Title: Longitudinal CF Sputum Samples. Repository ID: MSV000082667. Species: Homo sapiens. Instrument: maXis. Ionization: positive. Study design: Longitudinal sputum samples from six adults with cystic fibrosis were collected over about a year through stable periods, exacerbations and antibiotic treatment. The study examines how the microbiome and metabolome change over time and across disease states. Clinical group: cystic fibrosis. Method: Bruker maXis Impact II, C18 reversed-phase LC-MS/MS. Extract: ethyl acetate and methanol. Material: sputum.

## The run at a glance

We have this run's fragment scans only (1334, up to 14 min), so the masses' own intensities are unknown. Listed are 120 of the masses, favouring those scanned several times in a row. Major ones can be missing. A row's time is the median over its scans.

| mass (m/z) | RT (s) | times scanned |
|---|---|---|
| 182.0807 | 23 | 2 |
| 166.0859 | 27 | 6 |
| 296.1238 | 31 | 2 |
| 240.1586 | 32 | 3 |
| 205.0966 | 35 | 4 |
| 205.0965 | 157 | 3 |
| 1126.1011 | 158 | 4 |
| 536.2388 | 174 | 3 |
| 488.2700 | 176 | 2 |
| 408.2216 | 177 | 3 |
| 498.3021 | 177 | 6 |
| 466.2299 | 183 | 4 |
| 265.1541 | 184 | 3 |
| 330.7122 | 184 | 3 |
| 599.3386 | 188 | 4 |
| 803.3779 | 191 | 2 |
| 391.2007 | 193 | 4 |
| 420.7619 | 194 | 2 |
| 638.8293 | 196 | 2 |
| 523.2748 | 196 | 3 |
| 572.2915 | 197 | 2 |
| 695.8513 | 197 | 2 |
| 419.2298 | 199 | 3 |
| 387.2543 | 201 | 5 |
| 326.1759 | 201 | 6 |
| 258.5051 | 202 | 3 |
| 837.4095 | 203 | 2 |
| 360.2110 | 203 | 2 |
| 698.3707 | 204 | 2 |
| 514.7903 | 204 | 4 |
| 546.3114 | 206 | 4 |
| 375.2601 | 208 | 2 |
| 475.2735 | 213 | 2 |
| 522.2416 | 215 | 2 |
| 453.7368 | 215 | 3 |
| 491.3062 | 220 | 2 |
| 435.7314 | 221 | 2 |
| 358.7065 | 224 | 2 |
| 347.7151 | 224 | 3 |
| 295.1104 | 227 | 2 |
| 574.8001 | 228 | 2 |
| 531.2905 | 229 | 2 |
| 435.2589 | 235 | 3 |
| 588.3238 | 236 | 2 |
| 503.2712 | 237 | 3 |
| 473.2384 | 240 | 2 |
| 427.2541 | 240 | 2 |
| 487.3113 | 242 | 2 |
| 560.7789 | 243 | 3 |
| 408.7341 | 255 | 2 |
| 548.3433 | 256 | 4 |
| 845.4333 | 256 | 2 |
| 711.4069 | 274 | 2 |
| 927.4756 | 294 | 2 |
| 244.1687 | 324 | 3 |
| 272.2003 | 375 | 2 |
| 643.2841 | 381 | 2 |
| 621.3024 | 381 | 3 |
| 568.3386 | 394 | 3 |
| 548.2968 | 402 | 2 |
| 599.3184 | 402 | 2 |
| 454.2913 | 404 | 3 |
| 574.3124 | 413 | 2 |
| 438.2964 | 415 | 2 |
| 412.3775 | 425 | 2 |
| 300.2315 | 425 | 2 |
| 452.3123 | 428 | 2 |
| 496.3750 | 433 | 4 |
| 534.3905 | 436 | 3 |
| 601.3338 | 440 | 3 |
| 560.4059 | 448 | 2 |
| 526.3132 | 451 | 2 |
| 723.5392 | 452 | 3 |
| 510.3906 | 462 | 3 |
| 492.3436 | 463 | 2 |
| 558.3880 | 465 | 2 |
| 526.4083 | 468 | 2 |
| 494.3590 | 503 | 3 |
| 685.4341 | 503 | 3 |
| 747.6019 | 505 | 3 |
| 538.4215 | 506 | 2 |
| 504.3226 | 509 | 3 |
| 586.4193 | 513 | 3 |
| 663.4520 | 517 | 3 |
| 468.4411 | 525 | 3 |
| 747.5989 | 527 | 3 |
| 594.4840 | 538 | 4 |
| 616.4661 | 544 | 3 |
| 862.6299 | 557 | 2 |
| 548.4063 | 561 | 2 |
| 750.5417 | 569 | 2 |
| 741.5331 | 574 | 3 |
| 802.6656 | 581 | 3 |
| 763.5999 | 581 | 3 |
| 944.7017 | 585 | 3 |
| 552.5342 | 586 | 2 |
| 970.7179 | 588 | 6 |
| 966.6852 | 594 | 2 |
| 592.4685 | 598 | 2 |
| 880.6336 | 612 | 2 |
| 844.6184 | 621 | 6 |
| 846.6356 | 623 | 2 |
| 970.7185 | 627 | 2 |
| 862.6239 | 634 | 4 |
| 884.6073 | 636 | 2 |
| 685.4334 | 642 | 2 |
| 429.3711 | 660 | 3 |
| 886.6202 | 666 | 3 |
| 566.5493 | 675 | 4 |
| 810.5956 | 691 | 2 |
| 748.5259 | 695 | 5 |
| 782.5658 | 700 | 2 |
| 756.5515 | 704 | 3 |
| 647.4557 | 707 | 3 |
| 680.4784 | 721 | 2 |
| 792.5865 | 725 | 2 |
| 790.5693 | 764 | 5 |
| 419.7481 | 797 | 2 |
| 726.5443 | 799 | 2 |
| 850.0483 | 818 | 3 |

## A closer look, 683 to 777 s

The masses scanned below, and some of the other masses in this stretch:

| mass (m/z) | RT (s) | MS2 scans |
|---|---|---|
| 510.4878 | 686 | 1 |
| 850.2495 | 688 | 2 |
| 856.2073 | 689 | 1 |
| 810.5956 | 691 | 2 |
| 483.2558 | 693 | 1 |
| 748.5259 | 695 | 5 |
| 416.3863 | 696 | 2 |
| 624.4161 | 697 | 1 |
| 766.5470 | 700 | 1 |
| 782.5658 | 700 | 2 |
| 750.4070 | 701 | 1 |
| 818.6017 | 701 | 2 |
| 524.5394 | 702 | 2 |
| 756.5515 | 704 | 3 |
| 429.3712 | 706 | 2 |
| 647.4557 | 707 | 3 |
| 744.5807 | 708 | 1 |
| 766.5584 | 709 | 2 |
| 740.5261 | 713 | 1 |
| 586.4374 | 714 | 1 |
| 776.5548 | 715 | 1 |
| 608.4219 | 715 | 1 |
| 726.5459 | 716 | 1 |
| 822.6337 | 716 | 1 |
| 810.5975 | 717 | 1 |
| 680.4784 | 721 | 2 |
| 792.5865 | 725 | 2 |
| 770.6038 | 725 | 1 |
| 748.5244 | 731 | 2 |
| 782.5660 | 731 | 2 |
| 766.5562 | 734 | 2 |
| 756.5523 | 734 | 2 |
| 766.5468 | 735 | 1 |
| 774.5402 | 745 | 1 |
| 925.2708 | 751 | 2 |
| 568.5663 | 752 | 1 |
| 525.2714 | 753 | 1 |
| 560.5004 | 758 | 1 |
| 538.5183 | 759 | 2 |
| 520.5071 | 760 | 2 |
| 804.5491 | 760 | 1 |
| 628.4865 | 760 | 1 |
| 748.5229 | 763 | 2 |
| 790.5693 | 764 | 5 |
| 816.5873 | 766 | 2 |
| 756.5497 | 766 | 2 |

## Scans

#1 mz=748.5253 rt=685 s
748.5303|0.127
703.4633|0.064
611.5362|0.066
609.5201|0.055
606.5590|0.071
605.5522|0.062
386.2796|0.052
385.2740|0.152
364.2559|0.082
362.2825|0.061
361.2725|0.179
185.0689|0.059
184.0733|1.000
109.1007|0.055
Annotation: Best ion formula, uncertain: C43H75NO7P+. Estimated probability 0.75.
Annotated peaks: 109.1007 C8H13+; 184.0733 C5H15NO4P+; 361.2725 C23H37O3+; 385.2740 C25H37O3+; 606.5590 C42H72NO+; 611.5362 C41H71O3+; 748.5303 C43H75NO7P+ precursor

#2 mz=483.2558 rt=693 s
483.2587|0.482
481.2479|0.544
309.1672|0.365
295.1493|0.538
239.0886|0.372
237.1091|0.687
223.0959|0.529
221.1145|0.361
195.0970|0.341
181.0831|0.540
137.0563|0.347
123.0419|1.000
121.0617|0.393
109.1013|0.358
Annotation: Low-mass fragments fit 109.1013 C8H13+. Formula: undetermined. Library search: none.

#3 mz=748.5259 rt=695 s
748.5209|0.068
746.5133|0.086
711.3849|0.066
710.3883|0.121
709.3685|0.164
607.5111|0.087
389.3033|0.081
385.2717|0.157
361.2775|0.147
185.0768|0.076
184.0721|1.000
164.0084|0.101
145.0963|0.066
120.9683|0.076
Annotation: Best ion formula, uncertain: C43H75NO7P+. Estimated probability 0.83. Class: Glycerophospholipids.
Annotated peaks: 120.9683 C2H2O4P+; 184.0721 C5H15NO4P+; 389.3033 C25H41O3+; 748.5209 C43H75NO7P+ precursor

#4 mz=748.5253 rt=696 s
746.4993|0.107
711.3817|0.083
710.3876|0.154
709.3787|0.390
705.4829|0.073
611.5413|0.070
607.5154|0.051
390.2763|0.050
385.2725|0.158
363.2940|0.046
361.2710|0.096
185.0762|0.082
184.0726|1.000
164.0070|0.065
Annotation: Best ion formula, uncertain: C43H75NO7P+. Estimated probability 0.75.
Annotated peaks: 184.0726 C5H15NO4P+; 385.2725 C25H37O3+; 390.2763 C20H41NO4P+; 705.4829 C41H70O7P+ (C2H5N lost)

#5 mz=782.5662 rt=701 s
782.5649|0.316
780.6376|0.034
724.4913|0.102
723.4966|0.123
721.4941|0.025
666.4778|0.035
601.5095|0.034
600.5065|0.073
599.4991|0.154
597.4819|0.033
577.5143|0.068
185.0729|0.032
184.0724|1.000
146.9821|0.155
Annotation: Ion formula C42H82NNaO8P+; adduct and structure open. Estimated probability 0.97. Class: Glycerophospholipids.
Annotated peaks: 146.9821 C2H5NaO4P+; 577.5143 C35H70NaO4+; 599.4991 C37H68NaO4+; 600.5065 C33H72NNaO4P+; 782.5649 C42H82NNaO8P+ precursor

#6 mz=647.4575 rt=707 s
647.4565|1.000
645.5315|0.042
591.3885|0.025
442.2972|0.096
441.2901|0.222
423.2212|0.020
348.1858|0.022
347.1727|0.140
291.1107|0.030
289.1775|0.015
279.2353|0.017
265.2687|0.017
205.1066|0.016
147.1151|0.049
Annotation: C42H64O3P+; most likely C42H63O3P as [M+H]+. No structure assigned. Estimated probability 0.92. Class: Benzene and substituted derivatives. A better scan would help confirm this.
Ranked candidates for C42H63O3P [M+H]+: 15% Irgafos 168, CC(C)(C)c1ccc(OP(Oc2ccc(C(C)(C)C)cc2C(C)(C)C)Oc2ccc(C(C)(C)C)cc2C(C)(C)C)c(C(C)(C)C)c1; 5% tris(3,5-ditert-butylphenyl) phosphite, CC(C)(C)c1cc(OP(Oc2cc(C(C)(C)C)cc(C(C)(C)C)c2)Oc2cc(C(C)(C)C)cc(C(C)(C)C)c2)cc(C(C)(C)C)c1; 80% not listed

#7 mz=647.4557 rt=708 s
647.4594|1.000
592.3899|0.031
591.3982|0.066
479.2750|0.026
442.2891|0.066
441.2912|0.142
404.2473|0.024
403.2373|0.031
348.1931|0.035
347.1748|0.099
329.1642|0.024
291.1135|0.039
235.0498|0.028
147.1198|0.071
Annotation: Ion formula C42H64O3P+; adduct and structure open. A better scan would help confirm this.

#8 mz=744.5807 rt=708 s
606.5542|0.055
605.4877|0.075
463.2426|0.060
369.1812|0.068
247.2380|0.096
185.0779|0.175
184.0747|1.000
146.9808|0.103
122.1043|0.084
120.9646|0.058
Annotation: Best ion formula, uncertain: C42H81NO7P+. The selected precursor is its M+2 isotope peak. Estimated probability 0.53.

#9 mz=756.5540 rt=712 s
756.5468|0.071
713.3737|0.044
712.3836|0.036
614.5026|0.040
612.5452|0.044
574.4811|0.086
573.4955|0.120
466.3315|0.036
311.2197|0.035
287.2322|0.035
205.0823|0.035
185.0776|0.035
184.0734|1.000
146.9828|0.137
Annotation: C42H79NO8P+; most likely C42H78NO8P as [M+H]+. No structure assigned. Estimated probability 0.82. Class: Glycerophospholipids.
Annotated peaks: 184.0734 C5H15NO4P+; 574.4811 C36H64NO4+; 612.5452 C37H75NO3P+; 756.5468 C42H79NO8P+ precursor

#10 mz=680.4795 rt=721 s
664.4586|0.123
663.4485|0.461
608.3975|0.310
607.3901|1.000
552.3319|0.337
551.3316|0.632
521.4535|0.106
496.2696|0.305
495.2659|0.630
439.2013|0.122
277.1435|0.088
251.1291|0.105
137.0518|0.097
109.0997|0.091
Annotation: Likely Tris(2,4-di-tert-butylphenyl)phosphate, CC(C)(C)c1ccc(OP(=O)(Oc2ccc(C(C)(C)C)cc2C(C)(C)C)Oc2ccc(C(C)(C)C)cc2C(C)(C)C)c(C(C)(C)C)c1 or a close isomer (C42H63O4P, [M+NH4]+). Estimated probability 0.80. Class: Organic phosphoric acids and derivatives.
Ranked candidates for C42H63O4P [M+NH4]+: 39% Tris(2,4-di-tert-butylphenyl)phosphate, CC(C)(C)c1ccc(OP(=O)(Oc2ccc(C(C)(C)C)cc2C(C)(C)C)Oc2ccc(C(C)(C)C)cc2C(C)(C)C)c(C(C)(C)C)c1; 61% not listed
Annotated peaks: 251.1291 C17H17NO+•; 439.2013 C26H32O4P+; 495.2659 C30H40O4P+; 607.3901 C38H56O4P+ (C4H11N lost); 608.3975 C38H57O4P+•; 664.4586 C42H65O4P+•

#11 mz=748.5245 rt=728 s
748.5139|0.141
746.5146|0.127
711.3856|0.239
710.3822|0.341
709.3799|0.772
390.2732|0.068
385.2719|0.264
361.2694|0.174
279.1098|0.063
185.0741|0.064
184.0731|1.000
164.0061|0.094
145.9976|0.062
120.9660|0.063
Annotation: Best ion formula, uncertain: C43H75NO7P+.

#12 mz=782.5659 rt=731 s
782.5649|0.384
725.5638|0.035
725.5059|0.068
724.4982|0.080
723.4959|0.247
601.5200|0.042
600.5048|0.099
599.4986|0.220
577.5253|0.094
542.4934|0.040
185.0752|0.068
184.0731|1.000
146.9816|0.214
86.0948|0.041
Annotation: Ion formula C42H82NNaO8P+; adduct and structure open. Estimated probability 0.97. Class: Glycerophospholipids.
Annotated peaks: 146.9816 C2H5NaO4P+; 542.4934 C36H64NO2+; 599.4986 C37H68NaO4+; 601.5200 C39H69O4+; 725.5059 C39H75NaO8P+ (C3H7N lost); 782.5649 C42H82NNaO8P+ precursor

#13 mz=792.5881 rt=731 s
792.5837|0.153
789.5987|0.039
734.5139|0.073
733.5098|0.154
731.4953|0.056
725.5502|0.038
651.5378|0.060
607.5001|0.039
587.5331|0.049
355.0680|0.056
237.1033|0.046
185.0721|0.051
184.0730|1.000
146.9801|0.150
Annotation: C46H83NO7P+; most likely C46H82NO7P as [M+H]+. No structure assigned. A better scan would help confirm this. Estimated probability 0.83.
Annotated peaks: 184.0730 C5H15NO4P+; 792.5837 C46H83NO7P+ precursor

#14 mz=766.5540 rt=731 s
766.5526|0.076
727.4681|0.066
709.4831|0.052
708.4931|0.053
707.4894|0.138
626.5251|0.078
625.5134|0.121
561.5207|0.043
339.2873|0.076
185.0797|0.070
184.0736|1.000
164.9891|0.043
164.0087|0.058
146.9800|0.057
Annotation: Best ion formula, uncertain: C40H81NO10P+. A better scan would help confirm this. Estimated probability 0.65.
Annotated peaks: 184.0736 C5H15NO4P+; 339.2873 C21H39O3+; 561.5207 C37H69O3+; 625.5134 C34H74O7P+; 626.5251 C37H73NO4P+; 766.5526 C40H81NO10P+ precursor

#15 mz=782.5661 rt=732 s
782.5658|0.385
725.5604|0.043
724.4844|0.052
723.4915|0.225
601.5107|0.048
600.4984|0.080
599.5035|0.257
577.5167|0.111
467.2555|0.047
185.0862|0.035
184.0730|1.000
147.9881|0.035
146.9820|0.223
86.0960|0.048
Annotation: Ion formula C42H82NNaO8P+; adduct and structure open. Estimated probability 0.97. Class: Glycerophospholipids.
Annotated peaks: 86.0960 C5H12N+; 146.9820 C2H5NaO4P+; 599.5035 C39H67O4+; 723.4915 C39H73NaO8P+ (C3H9N lost); 724.4844 C38H72NNaO8P+ (C4H10 lost)

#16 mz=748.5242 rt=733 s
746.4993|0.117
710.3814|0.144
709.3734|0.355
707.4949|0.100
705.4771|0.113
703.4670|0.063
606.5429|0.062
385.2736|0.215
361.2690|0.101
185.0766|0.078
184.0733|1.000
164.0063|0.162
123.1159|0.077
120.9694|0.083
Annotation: Best ion formula, uncertain: C43H75NO7P+. Estimated probability 0.58. Class: Glycerophospholipids.
Annotated peaks: 123.1159 C9H15+; 184.0733 C5H15NO4P+; 385.2736 C25H37O3+; 606.5429 C38H72NO4+; 703.4670 C41H68O7P+ (C2H7N lost)

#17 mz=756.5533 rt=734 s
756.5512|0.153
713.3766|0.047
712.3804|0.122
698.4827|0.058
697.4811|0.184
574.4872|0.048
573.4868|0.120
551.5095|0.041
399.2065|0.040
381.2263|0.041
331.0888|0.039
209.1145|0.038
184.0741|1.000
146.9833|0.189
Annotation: Best ion formula, uncertain: C42H79NO8P+.

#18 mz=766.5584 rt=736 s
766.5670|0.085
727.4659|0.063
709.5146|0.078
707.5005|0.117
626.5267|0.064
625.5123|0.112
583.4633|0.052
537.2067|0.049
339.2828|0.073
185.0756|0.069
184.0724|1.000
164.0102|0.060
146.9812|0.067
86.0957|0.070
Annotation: Best ion formula, uncertain: C40H81NO10P+. Estimated probability 0.81.
Annotated peaks: 86.0957 C5H12N+; 164.0102 C4H7NO4P+; 184.0724 C5H15NO4P+; 626.5267 C37H73NO4P+

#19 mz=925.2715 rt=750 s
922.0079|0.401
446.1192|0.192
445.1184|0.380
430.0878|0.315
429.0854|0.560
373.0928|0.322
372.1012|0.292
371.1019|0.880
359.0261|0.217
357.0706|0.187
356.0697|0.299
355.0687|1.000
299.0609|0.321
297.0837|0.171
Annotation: Reads as siloxane background ion. Estimated probability 0.95.

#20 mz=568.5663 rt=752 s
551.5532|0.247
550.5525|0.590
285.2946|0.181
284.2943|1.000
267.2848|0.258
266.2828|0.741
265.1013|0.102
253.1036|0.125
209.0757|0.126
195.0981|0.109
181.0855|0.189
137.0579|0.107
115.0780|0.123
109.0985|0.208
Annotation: Likely the lipid Cer 36:0;O2 (C36H73NO3, [M+H]+). Estimated probability 0.89.
Annotated peaks: 266.2828 C18H36N+; 284.2943 C18H38NO+; 550.5525 C36H72NO2+ (H2O lost)

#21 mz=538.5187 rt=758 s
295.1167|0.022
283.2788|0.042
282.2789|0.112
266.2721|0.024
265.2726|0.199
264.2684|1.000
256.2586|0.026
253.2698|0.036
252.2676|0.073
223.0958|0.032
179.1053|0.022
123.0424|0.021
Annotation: [M+H]+ of Cer 18:1;O2/16:0, C34H67NO3 (rule-based lipid annotation).
Annotated peaks: 252.2676 C17H34N+; 264.2684 C18H34N+; 282.2789 C18H36NO+

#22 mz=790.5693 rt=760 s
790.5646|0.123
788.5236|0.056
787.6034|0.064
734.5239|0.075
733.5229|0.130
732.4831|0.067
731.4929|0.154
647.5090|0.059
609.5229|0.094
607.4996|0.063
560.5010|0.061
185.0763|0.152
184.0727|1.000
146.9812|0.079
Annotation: Best ion formula, uncertain: C46H81NO7P+. A better scan would help confirm this. Estimated probability 0.54.
Annotated peaks: 184.0727 C5H15NO4P+; 560.5010 C36H66NO3+; 790.5646 C46H81NO7P+ precursor

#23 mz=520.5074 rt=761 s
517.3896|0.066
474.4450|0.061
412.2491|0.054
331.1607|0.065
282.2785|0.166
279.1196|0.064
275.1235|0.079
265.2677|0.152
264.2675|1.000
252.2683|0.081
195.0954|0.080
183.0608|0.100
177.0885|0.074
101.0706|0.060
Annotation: Appears at about the same time as scan 21, and together they fit one molecule, C34H67NO3, as [M+H]+ there and [M+H-H2O]+ here. ceramide; Cer 18:1;O2/16:0; C34H67NO3; [M+H-H2O]+.
Annotated peaks: 252.2683 C17H34N+; 264.2675 C18H34N+; 282.2785 C18H36NO+

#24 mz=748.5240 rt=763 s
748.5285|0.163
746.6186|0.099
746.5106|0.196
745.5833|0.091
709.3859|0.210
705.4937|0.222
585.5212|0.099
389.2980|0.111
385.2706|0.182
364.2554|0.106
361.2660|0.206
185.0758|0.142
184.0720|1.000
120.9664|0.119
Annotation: Best ion formula, uncertain: C41H76NNaO7P+. Estimated probability 0.73. Class: Glycerophospholipids. A better scan would help confirm this.

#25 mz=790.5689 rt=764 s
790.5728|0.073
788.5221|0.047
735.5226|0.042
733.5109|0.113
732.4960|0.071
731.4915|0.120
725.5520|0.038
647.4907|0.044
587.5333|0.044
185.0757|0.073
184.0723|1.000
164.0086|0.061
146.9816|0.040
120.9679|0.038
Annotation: Best ion formula, uncertain: C46H81NO7P+. A better scan would help confirm this. Estimated probability 0.83.
Annotated peaks: 184.0723 C5H15NO4P+; 732.4960 C42H71NO7P+ (C4H10 lost); 790.5728 C46H81NO7P+ precursor

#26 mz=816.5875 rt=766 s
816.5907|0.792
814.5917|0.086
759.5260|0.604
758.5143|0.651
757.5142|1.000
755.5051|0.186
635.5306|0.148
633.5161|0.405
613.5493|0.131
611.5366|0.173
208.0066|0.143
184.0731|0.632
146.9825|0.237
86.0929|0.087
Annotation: Tentatively the lipid PC O-40:8 (C48H82NO7P, [M+H]+). A better scan would help confirm this. Estimated probability 0.69.
Annotated peaks: 184.0731 C5H15NO4P+; 611.5366 C41H71O3+; 757.5142 C45H74O7P+ (C3H9N lost); 816.5907 C48H83NO7P+ precursor

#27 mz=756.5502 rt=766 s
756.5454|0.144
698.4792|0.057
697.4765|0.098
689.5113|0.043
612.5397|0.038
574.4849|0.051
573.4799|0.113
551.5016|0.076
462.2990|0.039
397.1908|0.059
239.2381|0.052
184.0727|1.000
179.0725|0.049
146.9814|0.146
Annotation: Best ion formula, uncertain: C40H80NNaO8P+. Estimated probability 0.84. Class: Glycerophospholipids.
Annotated peaks: 146.9814 C2H5NaO4P+; 689.5113 C38H74O8P+ (C2H6NNa lost); 697.4765 C37H71NaO8P+ (C3H9N lost); 756.5454 C40H80NNaO8P+ precursor

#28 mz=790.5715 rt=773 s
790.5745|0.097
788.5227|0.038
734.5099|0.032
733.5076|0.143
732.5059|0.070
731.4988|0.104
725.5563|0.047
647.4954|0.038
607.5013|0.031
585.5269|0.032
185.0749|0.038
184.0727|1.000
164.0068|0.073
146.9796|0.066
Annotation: Best ion formula, uncertain: C44H82NNaO7P+. Estimated probability 0.74. Class: Glycerophospholipids.
Annotated peaks: 731.4988 C41H73NaO7P+ (C3H9N lost); 790.5745 C44H82NNaO7P+ precursor

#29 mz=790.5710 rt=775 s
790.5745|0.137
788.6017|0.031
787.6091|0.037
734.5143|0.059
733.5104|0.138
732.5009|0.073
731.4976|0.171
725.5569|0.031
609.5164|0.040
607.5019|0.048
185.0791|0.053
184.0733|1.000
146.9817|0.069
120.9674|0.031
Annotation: Best ion formula, uncertain: C44H82NNaO7P+. Estimated probability 0.74. Class: Glycerophospholipids.
Annotated peaks: 146.9817 C2H5NaO4P+; 731.4976 C41H73NaO7P+ (C3H9N lost); 733.5104 C41H75NaO7P+ (C3H7N lost); 790.5745 C44H82NNaO7P+ precursor

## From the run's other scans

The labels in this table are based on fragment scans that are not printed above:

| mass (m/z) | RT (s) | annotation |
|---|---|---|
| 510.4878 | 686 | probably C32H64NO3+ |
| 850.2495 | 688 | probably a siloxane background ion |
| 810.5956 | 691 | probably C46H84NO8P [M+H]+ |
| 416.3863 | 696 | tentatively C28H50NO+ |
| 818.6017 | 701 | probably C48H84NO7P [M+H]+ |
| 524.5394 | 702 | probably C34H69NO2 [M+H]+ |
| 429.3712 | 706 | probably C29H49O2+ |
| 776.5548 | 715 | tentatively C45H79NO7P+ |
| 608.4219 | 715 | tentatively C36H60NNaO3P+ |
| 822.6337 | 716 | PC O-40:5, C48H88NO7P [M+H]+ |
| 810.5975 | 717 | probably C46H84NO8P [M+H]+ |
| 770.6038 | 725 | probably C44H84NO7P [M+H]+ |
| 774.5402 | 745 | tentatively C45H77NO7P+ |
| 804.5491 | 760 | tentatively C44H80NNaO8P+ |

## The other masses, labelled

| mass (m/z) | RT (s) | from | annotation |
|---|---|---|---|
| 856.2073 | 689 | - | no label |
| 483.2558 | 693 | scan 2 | no label |
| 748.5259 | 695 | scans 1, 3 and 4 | tentatively C43H75NO7P+ |
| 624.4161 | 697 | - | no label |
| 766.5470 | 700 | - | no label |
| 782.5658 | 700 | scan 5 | C42H82NNaO8P+ |
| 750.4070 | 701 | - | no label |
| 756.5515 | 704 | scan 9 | probably C42H78NO8P [M+H]+ |
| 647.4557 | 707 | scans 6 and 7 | probably C42H63O3P [M+H]+ |
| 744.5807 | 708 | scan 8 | perhaps an isotope peak of C42H81NO7P+ |
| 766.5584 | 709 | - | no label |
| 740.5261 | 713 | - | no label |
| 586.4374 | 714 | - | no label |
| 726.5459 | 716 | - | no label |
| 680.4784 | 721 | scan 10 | likely Tris(2,4-di-tert-butylphenyl)phosphate or an isomer, C42H63O4P [M+NH4]+, usually a lab contaminant |
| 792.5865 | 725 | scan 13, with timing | probably C46H82NO7P [M+H]+, though it may just be [M+Na]+ of the molecule that gives 770.6038 (C44H84NO7P) |
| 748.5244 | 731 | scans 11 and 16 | tentatively C43H75NO7P+ |
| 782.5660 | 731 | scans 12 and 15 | C42H82NNaO8P+ |
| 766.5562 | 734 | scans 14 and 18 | tentatively C40H81NO10P+ |
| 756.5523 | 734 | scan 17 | tentatively C42H79NO8P+ |
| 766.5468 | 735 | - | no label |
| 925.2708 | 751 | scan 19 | probably a siloxane background ion |
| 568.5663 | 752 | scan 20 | likely Cer 36:0;O2, C36H73NO3 [M+H]+ |
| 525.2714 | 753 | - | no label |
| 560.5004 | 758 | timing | probably [M+Na]+ of the molecule that gives 538.5183 (Cer 18:1;O2/16:0) |
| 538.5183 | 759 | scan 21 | Cer 18:1;O2/16:0, C34H67NO3 [M+H]+ |
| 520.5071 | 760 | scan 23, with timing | probably [M+H-H2O]+ of the molecule that gives 538.5183 (Cer 18:1;O2/16:0) |
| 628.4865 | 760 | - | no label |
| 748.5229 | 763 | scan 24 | tentatively C41H76NNaO7P+ |
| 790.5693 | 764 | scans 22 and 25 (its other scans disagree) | tentatively C46H81NO7P+ |
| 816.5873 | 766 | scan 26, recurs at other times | tentatively PC O-40:8, C48H82NO7P [M+H]+ (perhaps background, or a peak's tail) |
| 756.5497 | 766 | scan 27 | tentatively C40H80NNaO8P+ |

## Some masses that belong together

- At 759 s, 3 masses probably come from one molecule, Cer 18:1;O2/16:0 (C34H67NO3): 538.5183 [M+H]+, 560.5004 [M+Na]+ and 520.5071 [M+H-H2O]+.